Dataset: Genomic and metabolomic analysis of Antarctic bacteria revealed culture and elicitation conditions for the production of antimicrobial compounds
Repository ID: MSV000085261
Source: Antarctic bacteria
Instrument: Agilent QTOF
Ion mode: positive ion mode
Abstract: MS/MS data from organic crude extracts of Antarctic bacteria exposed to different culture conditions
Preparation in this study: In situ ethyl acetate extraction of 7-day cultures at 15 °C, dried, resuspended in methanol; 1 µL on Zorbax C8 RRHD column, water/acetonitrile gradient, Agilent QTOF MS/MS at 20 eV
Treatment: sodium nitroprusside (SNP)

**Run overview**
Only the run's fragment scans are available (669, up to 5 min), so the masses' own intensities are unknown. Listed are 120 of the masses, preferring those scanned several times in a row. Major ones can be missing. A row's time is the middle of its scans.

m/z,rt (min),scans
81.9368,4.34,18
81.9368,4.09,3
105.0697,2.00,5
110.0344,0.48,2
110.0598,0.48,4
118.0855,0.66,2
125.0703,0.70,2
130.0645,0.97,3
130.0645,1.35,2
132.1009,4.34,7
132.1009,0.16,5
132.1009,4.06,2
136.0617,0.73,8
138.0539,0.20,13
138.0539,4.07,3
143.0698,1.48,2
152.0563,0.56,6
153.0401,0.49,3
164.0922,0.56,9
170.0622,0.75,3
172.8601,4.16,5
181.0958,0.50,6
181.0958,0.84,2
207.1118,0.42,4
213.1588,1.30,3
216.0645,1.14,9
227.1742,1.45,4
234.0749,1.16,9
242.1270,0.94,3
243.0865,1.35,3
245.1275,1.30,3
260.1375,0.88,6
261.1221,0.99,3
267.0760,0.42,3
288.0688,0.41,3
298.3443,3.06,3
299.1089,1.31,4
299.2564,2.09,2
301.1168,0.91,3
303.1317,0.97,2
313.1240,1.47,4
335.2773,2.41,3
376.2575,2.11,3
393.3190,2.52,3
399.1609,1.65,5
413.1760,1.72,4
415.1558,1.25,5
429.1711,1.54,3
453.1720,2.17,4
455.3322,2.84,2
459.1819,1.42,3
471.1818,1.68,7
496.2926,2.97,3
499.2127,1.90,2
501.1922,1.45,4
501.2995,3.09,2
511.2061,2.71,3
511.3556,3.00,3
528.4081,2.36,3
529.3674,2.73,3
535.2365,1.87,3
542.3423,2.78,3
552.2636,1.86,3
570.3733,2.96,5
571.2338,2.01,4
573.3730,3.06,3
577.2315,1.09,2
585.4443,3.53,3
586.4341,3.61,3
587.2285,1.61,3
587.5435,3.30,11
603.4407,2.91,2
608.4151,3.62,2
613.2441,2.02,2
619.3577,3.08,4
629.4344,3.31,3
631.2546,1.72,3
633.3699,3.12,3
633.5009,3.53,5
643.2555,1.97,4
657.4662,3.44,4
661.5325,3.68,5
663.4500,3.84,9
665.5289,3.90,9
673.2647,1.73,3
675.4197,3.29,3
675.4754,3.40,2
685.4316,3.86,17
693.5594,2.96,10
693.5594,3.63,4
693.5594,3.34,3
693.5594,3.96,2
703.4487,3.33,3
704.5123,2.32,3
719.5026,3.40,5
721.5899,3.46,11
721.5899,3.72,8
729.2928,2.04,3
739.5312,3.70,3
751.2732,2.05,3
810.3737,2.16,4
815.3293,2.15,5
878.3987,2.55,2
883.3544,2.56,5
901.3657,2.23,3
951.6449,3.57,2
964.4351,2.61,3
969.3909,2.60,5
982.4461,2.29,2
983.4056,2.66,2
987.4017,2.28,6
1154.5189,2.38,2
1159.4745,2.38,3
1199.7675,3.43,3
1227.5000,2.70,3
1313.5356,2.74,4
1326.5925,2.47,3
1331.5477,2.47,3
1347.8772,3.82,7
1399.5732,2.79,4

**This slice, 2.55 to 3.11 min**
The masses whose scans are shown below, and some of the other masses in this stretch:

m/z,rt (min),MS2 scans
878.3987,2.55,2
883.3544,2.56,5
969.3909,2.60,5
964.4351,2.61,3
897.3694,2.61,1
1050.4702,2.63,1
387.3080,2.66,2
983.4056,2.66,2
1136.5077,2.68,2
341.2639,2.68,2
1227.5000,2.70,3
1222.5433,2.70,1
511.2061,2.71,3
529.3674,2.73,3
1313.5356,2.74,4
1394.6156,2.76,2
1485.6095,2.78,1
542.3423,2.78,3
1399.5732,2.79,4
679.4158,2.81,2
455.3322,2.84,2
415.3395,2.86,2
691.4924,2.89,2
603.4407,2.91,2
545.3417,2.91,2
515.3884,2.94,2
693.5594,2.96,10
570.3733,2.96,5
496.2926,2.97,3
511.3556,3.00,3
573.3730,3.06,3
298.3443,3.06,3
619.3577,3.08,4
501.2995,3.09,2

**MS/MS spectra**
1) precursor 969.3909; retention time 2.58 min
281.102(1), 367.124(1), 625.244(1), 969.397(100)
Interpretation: Ion C44H66NaO22+, likely [M+Na]+ of C44H66O22; structure open. A better scan would help confirm this. Confidence 0.78.
Possible structures for C44H66O22 [M+Na]+ (probability): CC1CC(=O)OC(C)CC(=O)OC(C)CC(=O)OC(C)CC(=O)OC(C)CC(=O)OC(C)CC(=O)OC(C)CC(=O)OC(C)CC(=O)OC(C)CC(=O)OC(C)CC(=O)OC(C)CC(=O)O1 (in silico) 0.13; none of these 0.87
Annotated peaks: 281.102: C14H17O6+; 367.124: C14H23O11+; 969.397: precursor

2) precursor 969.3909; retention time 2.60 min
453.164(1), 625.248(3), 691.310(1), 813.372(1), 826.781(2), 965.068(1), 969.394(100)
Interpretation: Ion C44H66NaO22+, likely [M+Na]+ of C44H66O22; structure open. A better scan would help confirm this. Confidence 0.78.
Possible structures for C44H66O22 [M+Na]+ (probability): CC1CC(=O)OC(C)CC(=O)OC(C)CC(=O)OC(C)CC(=O)OC(C)CC(=O)OC(C)CC(=O)OC(C)CC(=O)OC(C)CC(=O)OC(C)CC(=O)OC(C)CC(=O)OC(C)CC(=O)O1 (in silico) 0.13; none of these 0.87

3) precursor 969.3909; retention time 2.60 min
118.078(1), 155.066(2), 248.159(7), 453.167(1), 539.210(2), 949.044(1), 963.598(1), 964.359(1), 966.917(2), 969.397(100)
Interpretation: Ion C44H66NaO22+, likely [M+Na]+ of C44H66O22; structure open. A better scan would help confirm this. Confidence 0.78.
Possible structures for C44H66O22 [M+Na]+ (probability): CC1CC(=O)OC(C)CC(=O)OC(C)CC(=O)OC(C)CC(=O)OC(C)CC(=O)OC(C)CC(=O)OC(C)CC(=O)OC(C)CC(=O)OC(C)CC(=O)OC(C)CC(=O)OC(C)CC(=O)O1 (in silico) 0.13; none of these 0.87

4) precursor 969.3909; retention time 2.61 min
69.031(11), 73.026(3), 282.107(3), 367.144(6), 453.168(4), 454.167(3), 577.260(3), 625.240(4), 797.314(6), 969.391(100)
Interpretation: Ion C44H66NaO22+, likely [M+Na]+ of C44H66O22; structure open. A better scan would help confirm this. Confidence 0.78.
Possible structures for C44H66O22 [M+Na]+ (probability): CC1CC(=O)OC(C)CC(=O)OC(C)CC(=O)OC(C)CC(=O)OC(C)CC(=O)OC(C)CC(=O)OC(C)CC(=O)OC(C)CC(=O)OC(C)CC(=O)OC(C)CC(=O)OC(C)CC(=O)O1 (in silico) 0.13; none of these 0.87
Annotated peaks: 69.031: C2H6NaO+; 625.240: C28H42NaO14+; 969.391: precursor

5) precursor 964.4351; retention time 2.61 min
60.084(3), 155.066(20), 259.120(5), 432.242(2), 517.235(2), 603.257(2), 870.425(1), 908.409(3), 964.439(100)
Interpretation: Appears at about the same time as scan 1, and the two masses fit one molecule, C44H66O22, as [M+Na]+ there and [M+NH4]+ here. So this ion is probably C44H70NO22+.

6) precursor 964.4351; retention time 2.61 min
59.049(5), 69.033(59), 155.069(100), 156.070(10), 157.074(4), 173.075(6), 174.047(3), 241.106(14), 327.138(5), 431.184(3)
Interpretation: Comes out with scan 1, and the two masses fit one molecule, C44H66O22, as [M+Na]+ there and [M+NH4]+ here. So this ion is probably C44H70NO22+.
Annotated peaks: 59.049: C3H7O+; 69.033: C4H5O+; 155.069: C8H11O3+; 241.106: C12H17O5+; 327.138: C23H19O2+

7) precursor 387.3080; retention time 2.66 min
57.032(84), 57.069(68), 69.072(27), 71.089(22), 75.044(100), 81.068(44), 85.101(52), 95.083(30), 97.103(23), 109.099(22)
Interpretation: Ion C22H43O5+, likely [M+H]+ of C22H42O5; structure open. A better scan would help confirm this. Confidence 0.89.
Annotated peaks: 57.032: C3H5O+; 57.069: C4H9+; 75.044: C3H7O2+; 85.101: C6H13+

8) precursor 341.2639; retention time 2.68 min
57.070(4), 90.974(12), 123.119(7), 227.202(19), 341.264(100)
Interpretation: The ion is C18H38NaO4+. Another ion of the same compound would help confirm this.

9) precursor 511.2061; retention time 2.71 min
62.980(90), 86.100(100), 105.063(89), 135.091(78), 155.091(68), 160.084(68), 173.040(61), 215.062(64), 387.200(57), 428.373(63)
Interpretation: Not annotated.

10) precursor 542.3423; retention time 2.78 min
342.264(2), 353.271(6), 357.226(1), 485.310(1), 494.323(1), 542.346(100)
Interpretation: Tentative formulas, best first: C32H48NO6+ 0.09.

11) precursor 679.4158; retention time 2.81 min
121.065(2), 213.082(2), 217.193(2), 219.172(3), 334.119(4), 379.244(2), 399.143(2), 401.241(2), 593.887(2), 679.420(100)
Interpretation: Tentatively CC(C)(C)c1cc(CCC(=O)OCC(CO)(CO)COC(=O)CCc2cc(C(C)(C)C)c(O)c(C(C)(C)C)c2)cc(C(C)(C)C)c1O (C39H60O8, [M+Na]+). Confidence 0.67. Class: Benzene and substituted derivatives. Another ion of the same compound would help confirm this.
Annotated peaks: 121.065: C8H9O+; 401.241: C26H34NaO2+; 679.420: precursor

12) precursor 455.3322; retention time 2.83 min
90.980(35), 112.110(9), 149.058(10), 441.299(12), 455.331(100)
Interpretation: Ion formula probably C24H48NaO6+. A better scan would help confirm this. Confidence 0.81.
Annotated peaks: 149.058: C9H9O2+; 455.331: precursor

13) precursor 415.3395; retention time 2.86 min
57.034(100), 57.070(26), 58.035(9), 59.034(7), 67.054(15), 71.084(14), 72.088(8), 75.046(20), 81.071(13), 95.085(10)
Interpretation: Ion C24H47O5+, likely [M+H]+ of C24H46O5; structure open. Confidence 0.94. Class: Glycerolipids.
Annotated peaks: 57.034: C3H5O+; 57.070: C4H9+; 67.054: C5H7+; 71.084: C5H11+; 81.071: C6H9+; 95.085: C7H11+

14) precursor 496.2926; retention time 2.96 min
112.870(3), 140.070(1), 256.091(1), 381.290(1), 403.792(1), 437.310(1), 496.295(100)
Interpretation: Ion formula probably C28H44NNaO3P+. Another ion of the same compound would help confirm this.

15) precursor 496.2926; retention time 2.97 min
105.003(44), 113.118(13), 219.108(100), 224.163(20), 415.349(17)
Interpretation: Ion formula probably C28H44NNaO3P+. Another ion of the same compound would help confirm this.

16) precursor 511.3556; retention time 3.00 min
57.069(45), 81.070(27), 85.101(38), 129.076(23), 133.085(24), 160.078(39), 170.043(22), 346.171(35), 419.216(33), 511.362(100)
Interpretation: Fragments with one fitting formula: 85.101 C6H13+, 81.070 C6H9+, 57.069 C4H9+.

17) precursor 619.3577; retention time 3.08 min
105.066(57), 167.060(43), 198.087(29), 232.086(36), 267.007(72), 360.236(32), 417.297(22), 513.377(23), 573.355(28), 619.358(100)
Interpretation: Tentative formulas, best first: C33H51N2O9+ 0.29. Mass differences fit CH2O2 to 573.355.

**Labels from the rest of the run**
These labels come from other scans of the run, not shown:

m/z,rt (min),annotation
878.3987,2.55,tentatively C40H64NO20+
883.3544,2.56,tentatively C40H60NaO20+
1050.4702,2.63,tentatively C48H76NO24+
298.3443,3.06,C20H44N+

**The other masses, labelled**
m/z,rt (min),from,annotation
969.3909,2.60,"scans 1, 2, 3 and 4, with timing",probably [M+Na]+ of the molecule that gives 964.4351 (C44H66O22)
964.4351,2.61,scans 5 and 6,probably C44H66O22 [M+NH4]+
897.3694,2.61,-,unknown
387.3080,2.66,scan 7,probably C22H42O5 [M+H]+
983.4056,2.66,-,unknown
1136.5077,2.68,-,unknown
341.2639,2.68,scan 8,probably C18H38NaO4+
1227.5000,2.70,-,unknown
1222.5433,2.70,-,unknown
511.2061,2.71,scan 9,unknown
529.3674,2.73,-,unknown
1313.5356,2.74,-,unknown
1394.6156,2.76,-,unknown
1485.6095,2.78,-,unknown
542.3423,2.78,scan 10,unknown
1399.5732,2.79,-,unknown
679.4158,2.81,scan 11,"tentatively CC(C)(C)c1cc(CCC(=O)OCC(CO)(CO)COC(=O)CCc2cc(C(C)(C)C)c(O)c(C(C)(C)C)c2)cc(C(C)(C)C)c1O, C39H60O8 [M+Na]+, usually a lab contaminant"
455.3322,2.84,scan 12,tentatively C24H48NaO6+
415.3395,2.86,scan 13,probably C24H46O5 [M+H]+
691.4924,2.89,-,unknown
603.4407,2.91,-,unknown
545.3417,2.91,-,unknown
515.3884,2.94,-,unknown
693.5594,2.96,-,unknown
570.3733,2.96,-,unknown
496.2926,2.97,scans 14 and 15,tentatively C28H44NNaO3P+
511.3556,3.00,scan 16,unknown
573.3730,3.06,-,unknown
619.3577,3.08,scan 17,unknown
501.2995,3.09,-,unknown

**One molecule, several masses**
- At 2.61 min, 2 masses probably come from one molecule, C44H66O22: 964.4351 [M+NH4]+ and 969.3909 [M+Na]+.